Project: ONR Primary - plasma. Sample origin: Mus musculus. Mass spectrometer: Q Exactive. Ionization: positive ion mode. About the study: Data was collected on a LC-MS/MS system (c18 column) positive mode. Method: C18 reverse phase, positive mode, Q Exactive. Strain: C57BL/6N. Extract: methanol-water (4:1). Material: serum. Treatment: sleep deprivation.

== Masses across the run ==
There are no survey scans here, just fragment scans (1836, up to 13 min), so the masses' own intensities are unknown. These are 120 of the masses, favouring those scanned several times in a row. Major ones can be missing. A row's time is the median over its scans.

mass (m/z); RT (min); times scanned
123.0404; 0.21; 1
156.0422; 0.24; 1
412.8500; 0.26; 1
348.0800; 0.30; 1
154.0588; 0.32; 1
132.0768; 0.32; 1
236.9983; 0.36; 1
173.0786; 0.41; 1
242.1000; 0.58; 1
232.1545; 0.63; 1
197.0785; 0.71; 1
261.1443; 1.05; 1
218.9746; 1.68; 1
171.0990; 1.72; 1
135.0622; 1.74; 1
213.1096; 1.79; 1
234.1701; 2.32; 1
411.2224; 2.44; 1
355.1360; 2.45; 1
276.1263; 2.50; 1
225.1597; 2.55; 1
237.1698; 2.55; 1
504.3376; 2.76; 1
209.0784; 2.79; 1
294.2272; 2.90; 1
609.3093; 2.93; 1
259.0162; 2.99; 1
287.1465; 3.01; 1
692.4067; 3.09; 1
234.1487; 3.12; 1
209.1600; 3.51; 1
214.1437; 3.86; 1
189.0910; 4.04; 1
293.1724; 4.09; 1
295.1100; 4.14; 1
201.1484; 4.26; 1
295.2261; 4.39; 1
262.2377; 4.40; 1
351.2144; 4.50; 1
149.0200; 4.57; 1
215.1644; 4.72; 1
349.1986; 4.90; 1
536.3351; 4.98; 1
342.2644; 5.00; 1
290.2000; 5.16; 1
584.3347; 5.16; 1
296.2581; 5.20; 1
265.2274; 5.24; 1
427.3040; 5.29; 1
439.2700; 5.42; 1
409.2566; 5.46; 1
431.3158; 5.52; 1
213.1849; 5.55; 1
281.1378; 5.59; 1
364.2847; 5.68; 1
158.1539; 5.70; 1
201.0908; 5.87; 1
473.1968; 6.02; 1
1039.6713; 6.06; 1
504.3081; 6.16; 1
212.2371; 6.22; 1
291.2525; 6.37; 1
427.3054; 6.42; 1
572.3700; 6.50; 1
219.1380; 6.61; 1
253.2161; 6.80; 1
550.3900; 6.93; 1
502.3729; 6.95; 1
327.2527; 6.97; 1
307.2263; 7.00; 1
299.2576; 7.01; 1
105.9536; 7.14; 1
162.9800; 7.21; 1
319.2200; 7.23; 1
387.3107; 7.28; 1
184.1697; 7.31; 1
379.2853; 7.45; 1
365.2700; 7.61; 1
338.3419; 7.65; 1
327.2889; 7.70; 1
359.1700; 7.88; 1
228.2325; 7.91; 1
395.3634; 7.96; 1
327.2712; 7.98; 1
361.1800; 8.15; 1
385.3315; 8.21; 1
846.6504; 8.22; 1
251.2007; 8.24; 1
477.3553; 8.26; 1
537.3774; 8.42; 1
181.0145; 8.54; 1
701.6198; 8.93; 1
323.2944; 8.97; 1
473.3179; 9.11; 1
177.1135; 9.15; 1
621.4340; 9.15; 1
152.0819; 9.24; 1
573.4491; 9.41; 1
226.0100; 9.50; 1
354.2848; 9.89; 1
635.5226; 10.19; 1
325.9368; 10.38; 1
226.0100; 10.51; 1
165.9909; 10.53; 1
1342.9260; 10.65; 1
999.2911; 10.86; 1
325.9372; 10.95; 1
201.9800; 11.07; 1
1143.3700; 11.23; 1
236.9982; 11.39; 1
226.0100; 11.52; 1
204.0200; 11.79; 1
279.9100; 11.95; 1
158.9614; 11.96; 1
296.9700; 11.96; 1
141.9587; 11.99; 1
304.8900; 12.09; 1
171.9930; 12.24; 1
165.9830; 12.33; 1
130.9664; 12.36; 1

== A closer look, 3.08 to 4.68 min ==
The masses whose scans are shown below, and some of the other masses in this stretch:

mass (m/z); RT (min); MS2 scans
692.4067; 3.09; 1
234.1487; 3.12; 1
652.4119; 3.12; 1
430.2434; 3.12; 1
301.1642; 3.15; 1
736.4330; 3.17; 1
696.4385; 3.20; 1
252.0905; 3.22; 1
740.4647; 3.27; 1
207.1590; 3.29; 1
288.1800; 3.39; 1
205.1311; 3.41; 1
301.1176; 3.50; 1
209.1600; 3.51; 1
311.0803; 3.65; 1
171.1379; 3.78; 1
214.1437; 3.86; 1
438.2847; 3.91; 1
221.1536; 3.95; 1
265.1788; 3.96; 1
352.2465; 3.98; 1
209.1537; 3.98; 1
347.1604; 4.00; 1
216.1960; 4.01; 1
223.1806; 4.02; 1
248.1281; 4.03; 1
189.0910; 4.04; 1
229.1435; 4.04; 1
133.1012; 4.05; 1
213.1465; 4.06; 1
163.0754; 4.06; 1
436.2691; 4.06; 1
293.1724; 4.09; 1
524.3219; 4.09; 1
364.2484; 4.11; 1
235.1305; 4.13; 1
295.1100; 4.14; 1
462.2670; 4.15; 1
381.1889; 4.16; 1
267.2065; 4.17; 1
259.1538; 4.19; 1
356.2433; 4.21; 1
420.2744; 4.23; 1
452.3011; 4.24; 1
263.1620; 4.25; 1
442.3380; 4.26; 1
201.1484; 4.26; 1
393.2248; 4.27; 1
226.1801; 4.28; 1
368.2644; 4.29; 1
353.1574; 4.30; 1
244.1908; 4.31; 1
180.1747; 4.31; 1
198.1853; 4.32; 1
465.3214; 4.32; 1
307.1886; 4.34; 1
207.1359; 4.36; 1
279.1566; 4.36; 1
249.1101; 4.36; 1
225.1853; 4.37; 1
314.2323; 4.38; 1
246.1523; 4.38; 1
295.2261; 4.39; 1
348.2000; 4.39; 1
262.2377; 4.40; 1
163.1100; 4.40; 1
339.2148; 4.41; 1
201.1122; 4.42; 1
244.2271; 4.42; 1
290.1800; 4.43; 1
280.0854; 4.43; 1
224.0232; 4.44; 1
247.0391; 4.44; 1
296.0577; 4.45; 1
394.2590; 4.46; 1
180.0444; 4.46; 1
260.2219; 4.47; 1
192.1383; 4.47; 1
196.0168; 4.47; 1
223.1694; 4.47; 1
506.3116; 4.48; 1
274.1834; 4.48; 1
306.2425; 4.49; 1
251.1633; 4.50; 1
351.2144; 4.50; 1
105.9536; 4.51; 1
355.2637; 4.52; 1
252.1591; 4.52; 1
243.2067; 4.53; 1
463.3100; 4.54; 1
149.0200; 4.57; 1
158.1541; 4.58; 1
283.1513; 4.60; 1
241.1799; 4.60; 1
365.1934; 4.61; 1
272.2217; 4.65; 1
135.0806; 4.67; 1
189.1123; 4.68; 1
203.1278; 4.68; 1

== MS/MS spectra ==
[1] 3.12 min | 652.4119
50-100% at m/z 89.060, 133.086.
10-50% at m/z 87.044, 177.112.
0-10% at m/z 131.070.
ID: [M+NH4]+ of C28H58O15. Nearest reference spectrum HO-PEG14-OH, OCCOCCOCCOCCOCCOCCOCCOCCOCCOCCOCCOCCOCCOCCO; the fit is partial, so an isomer is as likely.
Fragment ions: m/z 87.044 C4H7O2+ | m/z 89.060 C4H9O2+ | m/z 131.070 C6H11O3+ | m/z 133.086 C6H13O3+ | m/z 177.112 C8H17O4+

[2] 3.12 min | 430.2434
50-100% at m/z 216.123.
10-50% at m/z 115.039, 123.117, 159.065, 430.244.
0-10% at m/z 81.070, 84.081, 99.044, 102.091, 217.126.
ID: Ion formula C21H36NO8+; adduct and structure open. (p = 0.99). Likely class: Carboxylic acids and derivatives.
Fragment ions: m/z 81.070 C6H9+ | m/z 84.081 C5H10N+ | m/z 99.044 C5H7O2+ | m/z 102.091 C5H12NO+ | m/z 115.039 C5H7O3+ | m/z 123.117 C9H15+ | m/z 159.065 C7H11O4+ | m/z 216.123 C10H18NO4+ | m/z 430.244 C21H36NO8+ (precursor)

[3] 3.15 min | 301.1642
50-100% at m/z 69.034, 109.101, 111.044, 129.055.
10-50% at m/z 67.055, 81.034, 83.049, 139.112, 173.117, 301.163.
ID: Ion formula C15H25O6+; adduct and structure open. (p = 0.97).
Fragment ions: m/z 67.055 C5H7+ | m/z 69.034 C4H5O+ | m/z 81.034 C5H5O+ | m/z 83.049 C5H7O+ | m/z 109.101 C8H13+ | m/z 111.044 C6H7O2+ | m/z 129.055 C6H9O3+ | m/z 139.112 C9H15O+ | m/z 173.117 C9H17O3+ | m/z 301.163 C15H25O6+ (precursor)

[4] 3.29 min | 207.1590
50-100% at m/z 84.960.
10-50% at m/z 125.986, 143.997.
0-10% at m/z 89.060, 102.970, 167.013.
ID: Tentative composition C10H23O4+. The call may need more than this one scan. Much of the strong signal is not assigned to this ion.

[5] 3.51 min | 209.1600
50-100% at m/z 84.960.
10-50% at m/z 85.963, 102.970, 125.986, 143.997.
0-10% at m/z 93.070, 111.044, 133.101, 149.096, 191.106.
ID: Unknown.

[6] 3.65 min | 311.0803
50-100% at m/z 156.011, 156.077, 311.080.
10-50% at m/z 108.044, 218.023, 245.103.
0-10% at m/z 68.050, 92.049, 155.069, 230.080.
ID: Level 2: Sulfadimethoxine | C12H14N4O4S | [M+H]+ | COc1cc(NS(=O)(=O)c2ccc(N)cc2)nc(OC)n1. Class: Benzenoids / Benzene and substituted derivatives.
Fragment ions: m/z 92.049 C6H6N+ (*c1ccc(N)cc1) | m/z 108.044 C6H6NO+ | m/z 156.011 C6H6NO2S+ (*S(=O)(=O)c1ccc(N)cc1) | m/z 156.077 C6H10N3O2+ (*Nc1cc(OC)nc(OC)n1) | m/z 218.023 C6H8N3O4S+ (*S(=O)(=O)Nc1cc(OC)nc(OC)n1) | m/z 245.103 C12H13N4O2+ | m/z 311.080 C12H15N4O4S+ (precursor)

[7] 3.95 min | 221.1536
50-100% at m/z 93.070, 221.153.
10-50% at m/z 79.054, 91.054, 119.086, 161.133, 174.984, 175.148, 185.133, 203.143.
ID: Ion formula C14H21O2+; adduct and structure open. (p = 1.00).
Fragment ions: m/z 79.054 C6H7+ | m/z 91.054 C7H7+ | m/z 93.070 C7H9+ | m/z 119.086 C9H11+ | m/z 161.133 C12H17+ | m/z 175.148 C13H19+ | m/z 185.133 C14H17+ | m/z 203.143 C14H19O+ | m/z 221.153 C14H21O2+ (precursor)

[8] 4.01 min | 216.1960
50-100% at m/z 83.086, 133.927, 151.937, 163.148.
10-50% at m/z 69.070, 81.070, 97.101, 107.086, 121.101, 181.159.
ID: Ion formula C12H26NO2+; adduct and structure open. (p = 1.00).
Fragment ions: m/z 69.070 C5H9+ | m/z 81.070 C6H9+ | m/z 83.086 C6H11+ | m/z 97.101 C7H13+ | m/z 107.086 C8H11+ | m/z 121.101 C9H13+ | m/z 163.148 C12H19+ | m/z 181.159 C12H21O+

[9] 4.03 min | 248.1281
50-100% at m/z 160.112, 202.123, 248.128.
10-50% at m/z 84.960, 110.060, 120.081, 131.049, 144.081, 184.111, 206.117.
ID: Likely formula C14H17NO3 ([M+H]+, ion C14H18NO3+). (p = 0.97). Likely class: Carboxylic acids and derivatives.
Candidates for C14H17NO3 [M+H]+, with the chance of each: 2-(4-oxopent-2-en-2-ylamino)-3-phenylpropanoic acid, CC(=O)C=C(C)NC(Cc1ccccc1)C(=O)O 0.44 | other 0.56
Fragment ions: m/z 110.060 C6H8NO+ | m/z 120.081 C8H10N+ | m/z 131.049 C9H7O+ | m/z 144.081 C10H10N+ | m/z 160.112 C11H14N+ | m/z 184.111 C13H14N+ | m/z 202.123 C13H16NO+ | m/z 206.117 C12H16NO2+ | m/z 248.128 C14H18NO3+ (precursor)

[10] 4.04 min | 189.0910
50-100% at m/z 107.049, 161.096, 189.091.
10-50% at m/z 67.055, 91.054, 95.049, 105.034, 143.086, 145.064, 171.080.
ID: Ion formula C12H13O2+; adduct and structure open. (p = 1.00).
Fragment ions: m/z 67.055 C5H7+ | m/z 91.054 C7H7+ | m/z 95.049 C6H7O+ | m/z 105.034 C7H5O+ | m/z 107.049 C7H7O+ | m/z 143.086 C11H11+ | m/z 145.064 C10H9O+ | m/z 161.096 C11H13O+ | m/z 171.080 C12H11O+ | m/z 189.091 C12H13O2+ (precursor)

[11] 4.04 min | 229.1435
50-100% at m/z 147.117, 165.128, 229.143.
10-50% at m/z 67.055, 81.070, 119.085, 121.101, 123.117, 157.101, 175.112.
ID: Level 3: C12H20O4 | [M+H]+ | FA 12:2;O2 or isomer.
Fragment ions: m/z 67.055 C5H7+ | m/z 81.070 C6H9+ | m/z 119.085 C9H11+ | m/z 121.101 C9H13+ | m/z 123.117 C9H15+ | m/z 147.117 C11H15+ | m/z 157.101 C12H13+ | m/z 165.128 C11H17O+ | m/z 175.112 C12H15O+ | m/z 229.143 C12H21O4+ (precursor)

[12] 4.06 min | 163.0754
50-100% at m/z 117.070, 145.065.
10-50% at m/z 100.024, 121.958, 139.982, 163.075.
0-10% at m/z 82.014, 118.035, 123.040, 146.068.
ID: Ion formula C10H11O2+; adduct and structure open. May be an in-source fragment. (p = 1.00).
Fragment ions: m/z 117.070 C9H9+ | m/z 145.065 C10H9O+ | m/z 163.075 C10H11O2+ (precursor)

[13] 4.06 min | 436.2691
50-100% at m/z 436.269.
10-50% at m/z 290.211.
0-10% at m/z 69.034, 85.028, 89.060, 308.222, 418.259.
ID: Ion formula C24H38NO6+; adduct and structure open. (p = 0.91).
Fragment ions: m/z 69.034 C4H5O+ | m/z 85.028 C4H5O2+ | m/z 290.211 C18H28NO2+ | m/z 308.222 C18H30NO3+ | m/z 418.259 C24H36NO5+ | m/z 436.269 C24H38NO6+ (precursor)

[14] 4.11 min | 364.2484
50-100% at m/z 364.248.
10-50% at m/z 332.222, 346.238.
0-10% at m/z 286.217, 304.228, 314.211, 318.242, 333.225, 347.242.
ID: Likely formula C21H33NO4 ([M+H]+, ion C21H34NO4+). (p = 0.96). Likely class: Prenol lipids.
Candidates for C21H33NO4 [M+H]+, with the chance of each: CCN1CC2CCC(OC)C34C2CC(C13)C1(O)CC(O)C2CC4C1C2O (in silico) 0.06 | COC1CC2(O)C3CC4C5(C)CCC(O)C4(C4CC1C(O)C42)C3N(C)C5 (in silico) 0.05 | other 0.89
Fragment ions: m/z 286.217 C19H28NO+ | m/z 304.228 C19H30NO2+ | m/z 314.211 C20H28NO2+ | m/z 318.242 C20H32NO2+ | m/z 332.222 C20H30NO3+ | m/z 346.238 C21H32NO3+ | m/z 364.248 C21H34NO4+ (precursor)

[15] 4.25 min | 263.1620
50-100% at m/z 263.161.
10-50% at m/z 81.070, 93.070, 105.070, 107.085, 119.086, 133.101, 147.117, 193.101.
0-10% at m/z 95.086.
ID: Tentative composition C14H24NaO3+. The call may need more than this one scan. (p = 0.65).
Fragment ions: m/z 81.070 C6H9+ | m/z 93.070 C7H9+ | m/z 95.086 C7H11+ | m/z 105.070 C8H9+ | m/z 107.085 C8H11+ | m/z 119.086 C9H11+ | m/z 133.101 C10H13+ | m/z 147.117 C11H15+ | m/z 263.161 C14H24NaO3+ (precursor)

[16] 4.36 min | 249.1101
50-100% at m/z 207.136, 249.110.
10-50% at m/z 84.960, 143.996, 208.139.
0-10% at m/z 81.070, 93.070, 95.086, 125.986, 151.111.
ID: Fragments with one fitting formula: 95.086 C7H11+, 93.070 C7H9+, 81.070 C6H9+.

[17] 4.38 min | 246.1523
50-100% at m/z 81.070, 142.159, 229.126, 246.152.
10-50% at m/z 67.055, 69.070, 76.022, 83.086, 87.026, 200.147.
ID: [M+H]+ of C12H23NO2S, probably 2-octyl-1,3-thiazolidine-4-carboxylic acid, CCCCCCCCC1NC(C(=O)O)CS1. (p = 0.70).
Candidates for C12H23NO2S [M+H]+, with the chance of each: 2-octyl-1,3-thiazolidine-4-carboxylic acid, CCCCCCCCC1NC(C(=O)O)CS1 0.70 | other 0.30
Fragment ions: m/z 67.055 C5H7+ | m/z 69.070 C5H9+ | m/z 76.022 C2H6NS+ | m/z 81.070 C6H9+ | m/z 83.086 C6H11+ | m/z 87.026 C4H7S+ | m/z 142.159 C9H20N+ | m/z 200.147 C11H22NS+ | m/z 229.126 C12H21O2S+ | m/z 246.152 C12H24NO2S+ (precursor)

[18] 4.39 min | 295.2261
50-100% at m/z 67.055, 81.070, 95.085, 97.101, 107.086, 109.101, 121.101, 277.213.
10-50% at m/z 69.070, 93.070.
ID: Ion formula C18H31O3+; adduct and structure open. (p = 1.00).
Fragment ions: m/z 67.055 C5H7+ | m/z 69.070 C5H9+ | m/z 81.070 C6H9+ | m/z 93.070 C7H9+ | m/z 95.085 C7H11+ | m/z 97.101 C7H13+ | m/z 107.086 C8H11+ | m/z 109.101 C8H13+ | m/z 121.101 C9H13+

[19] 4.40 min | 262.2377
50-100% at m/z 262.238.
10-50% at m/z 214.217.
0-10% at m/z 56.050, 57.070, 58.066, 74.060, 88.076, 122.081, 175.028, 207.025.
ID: Tentatively N,N-bis(2-hydroxyethyl)decan-1-amine oxide, CCCCCCCCCC[N+]([O-])(CCO)CCO or a related isomer (C14H31NO3, [M+H]+). (p = 0.61).
Fragment ions: m/z 56.050 C3H6N+ | m/z 57.070 C4H9+ | m/z 58.066 C3H8N+ | m/z 74.060 C3H8NO+ | m/z 88.076 C4H10NO+ | m/z 122.081 C4H12NO3+ | m/z 214.217 C13H28NO+ | m/z 262.238 C14H32NO3+ (precursor)

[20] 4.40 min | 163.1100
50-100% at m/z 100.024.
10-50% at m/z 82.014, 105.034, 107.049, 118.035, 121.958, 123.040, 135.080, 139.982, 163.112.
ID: Fragments with one fitting formula: 135.080 C9H11O+, 107.049 C7H7O+.

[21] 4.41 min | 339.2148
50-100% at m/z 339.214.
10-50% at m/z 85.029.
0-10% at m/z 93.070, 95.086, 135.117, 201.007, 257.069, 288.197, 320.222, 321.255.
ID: Fragments with one fitting formula: 135.117 C10H15+, 95.086 C7H11+, 93.070 C7H9+, 85.029 C4H5O2+.

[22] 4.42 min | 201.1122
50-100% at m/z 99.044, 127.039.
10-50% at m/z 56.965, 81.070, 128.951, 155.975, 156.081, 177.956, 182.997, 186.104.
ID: Likely formula C10H16O4 ([M+H]+, ion C10H17O4+). (p = 0.77).
Fragment ions: m/z 81.070 C6H9+ | m/z 99.044 C5H7O2+ | m/z 127.039 C6H7O3+

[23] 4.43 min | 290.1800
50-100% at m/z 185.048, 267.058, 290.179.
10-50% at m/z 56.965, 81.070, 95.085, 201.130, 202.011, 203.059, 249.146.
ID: Fragments with one fitting formula: 95.085 C7H11+, 81.070 C6H9+.

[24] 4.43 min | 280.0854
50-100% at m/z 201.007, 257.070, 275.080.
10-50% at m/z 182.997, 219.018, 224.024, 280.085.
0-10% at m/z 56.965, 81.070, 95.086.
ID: Reads as metal adduct ion. (p = 0.61)

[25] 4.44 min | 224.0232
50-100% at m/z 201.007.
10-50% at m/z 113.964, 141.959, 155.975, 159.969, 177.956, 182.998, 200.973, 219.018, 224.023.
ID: Reads as inorganic or metal-containing ion. A better scan would help confirm this. (p = 0.78)

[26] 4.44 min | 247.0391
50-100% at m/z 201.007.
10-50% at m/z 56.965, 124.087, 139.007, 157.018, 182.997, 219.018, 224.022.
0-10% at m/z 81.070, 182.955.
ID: Fragments with one fitting formula: 81.070 C6H9+.

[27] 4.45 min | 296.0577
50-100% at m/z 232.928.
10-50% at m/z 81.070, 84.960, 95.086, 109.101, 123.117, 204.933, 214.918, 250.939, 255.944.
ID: Reads as inorganic or metal-containing ion. (p = 0.80)

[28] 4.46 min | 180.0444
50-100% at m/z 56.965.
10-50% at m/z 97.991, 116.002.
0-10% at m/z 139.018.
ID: Probably not a sample metabolite as such: calcium adduct ion, CaC6H10N3O+. (p = 0.94)

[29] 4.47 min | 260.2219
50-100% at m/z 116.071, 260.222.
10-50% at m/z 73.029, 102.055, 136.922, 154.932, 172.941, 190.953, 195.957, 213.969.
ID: [M+H]+ of C14H29NO3; probably CCCCCCCCCCNC(C(=O)O)C(C)O or a near isomer.

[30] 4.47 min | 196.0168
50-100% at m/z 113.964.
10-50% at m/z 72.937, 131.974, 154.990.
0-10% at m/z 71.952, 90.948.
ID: Reads as inorganic or metal-containing ion. (p = 0.80)

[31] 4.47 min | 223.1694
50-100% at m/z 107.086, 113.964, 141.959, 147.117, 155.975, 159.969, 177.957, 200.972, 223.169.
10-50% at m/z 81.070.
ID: Tentative composition C14H23O2+. Much of the strong signal is not assigned to this ion.

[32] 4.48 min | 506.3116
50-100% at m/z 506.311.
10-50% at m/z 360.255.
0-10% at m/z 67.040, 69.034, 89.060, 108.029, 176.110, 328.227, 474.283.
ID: Likely formula C28H43NO7 ([M+H]+, ion C28H44NO7+).

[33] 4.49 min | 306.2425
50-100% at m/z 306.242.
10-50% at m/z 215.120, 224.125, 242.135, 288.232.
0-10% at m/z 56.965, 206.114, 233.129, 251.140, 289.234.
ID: Tentative composition C19H32NO2+.

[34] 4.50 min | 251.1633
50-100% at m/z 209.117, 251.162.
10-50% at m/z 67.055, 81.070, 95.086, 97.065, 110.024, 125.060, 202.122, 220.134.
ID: Neutral losses: C3H6 to 209.117. Fragments with one fitting formula: 125.060 C7H9O2+, 97.065 C6H9O+, 95.086 C7H11+, 81.070 C6H9+, 67.055 C5H7+.

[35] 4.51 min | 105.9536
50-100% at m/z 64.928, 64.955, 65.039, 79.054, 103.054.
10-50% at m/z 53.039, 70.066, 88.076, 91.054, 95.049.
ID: Reads as inorganic or metal-containing ion. A better scan would help confirm this. (p = 0.78)

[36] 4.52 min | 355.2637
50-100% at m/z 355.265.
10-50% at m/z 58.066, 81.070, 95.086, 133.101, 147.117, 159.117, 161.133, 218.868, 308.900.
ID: Ion formula C24H35O2+; adduct and structure open. (p = 0.99). Likely class: Steroids and steroid derivatives.
Fragment ions: m/z 81.070 C6H9+ | m/z 95.086 C7H11+ | m/z 133.101 C10H13+ | m/z 147.117 C11H15+ | m/z 159.117 C12H15+ | m/z 161.133 C12H17+ | m/z 355.265 C24H35O2+ (precursor)

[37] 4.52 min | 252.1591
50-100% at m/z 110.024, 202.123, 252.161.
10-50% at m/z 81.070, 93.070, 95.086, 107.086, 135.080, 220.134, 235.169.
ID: Tentative composition C14H22NO3+. The call may need more than this one scan. (p = 0.65).
Fragment ions: m/z 81.070 C6H9+ | m/z 93.070 C7H9+ | m/z 95.086 C7H11+ | m/z 107.086 C8H11+ | m/z 110.024 C5H4NO2+ | m/z 135.080 C9H11O+ | m/z 202.123 C13H16NO+ | m/z 220.134 C13H18NO2+ | m/z 252.161 C14H22NO3+ (precursor)

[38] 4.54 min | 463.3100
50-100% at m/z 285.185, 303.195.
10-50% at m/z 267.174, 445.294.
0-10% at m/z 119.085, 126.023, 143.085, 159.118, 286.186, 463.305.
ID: Fragments with one fitting formula: 143.085 C11H11+, 119.085 C9H11+.

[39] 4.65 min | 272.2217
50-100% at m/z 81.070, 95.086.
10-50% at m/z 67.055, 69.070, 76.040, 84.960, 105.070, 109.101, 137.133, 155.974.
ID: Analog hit: FA 12:1 amide of glycine | [M+H]+ | delta +16.0313 | +CH4. So [M+H]+ of C15H29NO3. The link is tentative.
Fragment ions: m/z 67.055 C5H7+ | m/z 69.070 C5H9+ | m/z 76.040 C2H6NO2+ | m/z 81.070 C6H9+ | m/z 95.086 C7H11+ | m/z 105.070 C8H9+ | m/z 109.101 C8H13+ | m/z 137.133 C10H17+

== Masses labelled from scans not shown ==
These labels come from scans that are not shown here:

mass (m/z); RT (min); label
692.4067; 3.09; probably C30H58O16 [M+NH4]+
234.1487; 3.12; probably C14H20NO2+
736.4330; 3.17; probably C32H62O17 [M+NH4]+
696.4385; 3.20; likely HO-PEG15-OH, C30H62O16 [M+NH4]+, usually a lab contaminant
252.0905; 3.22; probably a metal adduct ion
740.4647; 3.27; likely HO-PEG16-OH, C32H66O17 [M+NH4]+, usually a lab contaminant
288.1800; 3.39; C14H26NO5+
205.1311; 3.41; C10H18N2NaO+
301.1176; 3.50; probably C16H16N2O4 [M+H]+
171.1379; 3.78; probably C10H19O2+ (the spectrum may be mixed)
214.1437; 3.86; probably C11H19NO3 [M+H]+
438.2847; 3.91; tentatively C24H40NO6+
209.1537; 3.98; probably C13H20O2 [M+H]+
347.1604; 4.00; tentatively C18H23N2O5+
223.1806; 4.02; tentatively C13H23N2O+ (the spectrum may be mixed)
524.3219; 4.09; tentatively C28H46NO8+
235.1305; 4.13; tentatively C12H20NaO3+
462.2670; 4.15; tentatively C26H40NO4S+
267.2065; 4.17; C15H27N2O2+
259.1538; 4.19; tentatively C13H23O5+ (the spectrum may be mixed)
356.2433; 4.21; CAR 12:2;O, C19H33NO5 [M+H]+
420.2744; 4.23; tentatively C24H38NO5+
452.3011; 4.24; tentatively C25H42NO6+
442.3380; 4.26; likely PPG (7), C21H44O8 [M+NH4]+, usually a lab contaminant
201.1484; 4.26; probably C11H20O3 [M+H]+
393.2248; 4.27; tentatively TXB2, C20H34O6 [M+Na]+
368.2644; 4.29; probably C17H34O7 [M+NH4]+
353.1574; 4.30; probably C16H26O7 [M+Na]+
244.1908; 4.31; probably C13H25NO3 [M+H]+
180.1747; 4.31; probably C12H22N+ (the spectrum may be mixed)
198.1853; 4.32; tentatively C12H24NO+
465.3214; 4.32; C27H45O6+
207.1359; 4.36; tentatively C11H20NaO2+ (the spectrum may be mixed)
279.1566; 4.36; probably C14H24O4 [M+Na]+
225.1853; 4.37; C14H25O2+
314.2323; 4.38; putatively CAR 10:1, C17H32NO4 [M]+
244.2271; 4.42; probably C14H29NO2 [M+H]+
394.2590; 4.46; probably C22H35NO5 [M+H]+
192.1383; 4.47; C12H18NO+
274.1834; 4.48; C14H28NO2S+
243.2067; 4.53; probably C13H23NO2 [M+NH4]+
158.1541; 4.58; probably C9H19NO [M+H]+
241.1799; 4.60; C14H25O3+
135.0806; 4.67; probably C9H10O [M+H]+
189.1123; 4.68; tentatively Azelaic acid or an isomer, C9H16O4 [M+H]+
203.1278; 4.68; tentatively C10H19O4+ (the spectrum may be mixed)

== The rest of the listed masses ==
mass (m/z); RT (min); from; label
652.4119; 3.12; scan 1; tentatively HO-PEG14-OH or an isomer, C28H58O15 [M+NH4]+, usually a lab contaminant
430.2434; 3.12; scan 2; C21H36NO8+
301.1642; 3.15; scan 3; C15H25O6+
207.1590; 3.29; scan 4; tentatively C10H23O4+ (the spectrum may be mixed)
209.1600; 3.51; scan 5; unlabelled
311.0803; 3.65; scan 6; putatively Sulfadimethoxine, C12H14N4O4S [M+H]+, often an added standard
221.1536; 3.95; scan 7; C14H21O2+
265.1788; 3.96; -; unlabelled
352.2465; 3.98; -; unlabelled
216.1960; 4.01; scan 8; C12H26NO2+
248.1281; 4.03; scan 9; probably C14H17NO3 [M+H]+
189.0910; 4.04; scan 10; C12H13O2+
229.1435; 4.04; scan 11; tentatively FA 12:2;O2 or an isomer, C12H20O4 [M+H]+
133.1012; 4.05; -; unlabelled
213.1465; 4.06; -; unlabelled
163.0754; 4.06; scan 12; C10H11O2+
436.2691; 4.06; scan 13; C24H38NO6+
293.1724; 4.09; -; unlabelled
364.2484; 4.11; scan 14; probably C21H33NO4 [M+H]+
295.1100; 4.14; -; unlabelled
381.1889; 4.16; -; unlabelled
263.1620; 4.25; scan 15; tentatively C14H24NaO3+
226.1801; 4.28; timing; probably [M+H-H2O]+ of the molecule that gives 244.1908 (C13H25NO3)
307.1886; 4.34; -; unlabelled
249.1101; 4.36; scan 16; unlabelled
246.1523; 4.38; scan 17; likely 2-octyl-1,3-thiazolidine-4-carboxylic acid, C12H23NO2S [M+H]+
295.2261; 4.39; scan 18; C18H31O3+
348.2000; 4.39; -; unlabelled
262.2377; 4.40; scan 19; tentatively N,N-bis(2-hydroxyethyl)decan-1-amine oxide or an isomer, C14H31NO3 [M+H]+, usually a lab contaminant
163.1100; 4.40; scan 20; unlabelled
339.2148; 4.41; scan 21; unlabelled
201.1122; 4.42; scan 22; probably C10H16O4 [M+H]+
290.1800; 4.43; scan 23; unlabelled
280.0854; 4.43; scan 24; probably a metal adduct ion
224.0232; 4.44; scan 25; probably an inorganic or metal-containing ion
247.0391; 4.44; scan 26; unlabelled
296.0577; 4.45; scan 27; probably an inorganic or metal-containing ion
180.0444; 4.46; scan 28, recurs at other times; probably a calcium adduct ion (perhaps background, or a peak's tail)
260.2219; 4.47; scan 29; likely CCCCCCCCCCNC(C(=O)O)C(C)O or an isomer, C14H29NO3 [M+H]+
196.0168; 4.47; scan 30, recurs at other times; probably an inorganic or metal-containing ion (perhaps background, or a peak's tail)
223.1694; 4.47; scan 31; tentatively C14H23O2+ (the spectrum may be mixed)
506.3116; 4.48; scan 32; probably C28H43NO7 [M+H]+
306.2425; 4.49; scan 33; tentatively C19H32NO2+
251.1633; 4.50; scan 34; unlabelled
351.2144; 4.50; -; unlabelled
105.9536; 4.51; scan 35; probably an inorganic or metal-containing ion
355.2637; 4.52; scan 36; C24H35O2+
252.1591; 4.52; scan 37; tentatively C14H22NO3+
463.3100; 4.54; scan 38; unlabelled
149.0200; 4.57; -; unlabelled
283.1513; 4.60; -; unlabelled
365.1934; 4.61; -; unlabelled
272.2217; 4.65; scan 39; probably C15H29NO3 [M+H]+

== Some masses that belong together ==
- At 4.31 min, 2 masses probably come from one molecule, C13H25NO3: 244.1908 [M+H]+ and 226.1801 [M+H-H2O]+.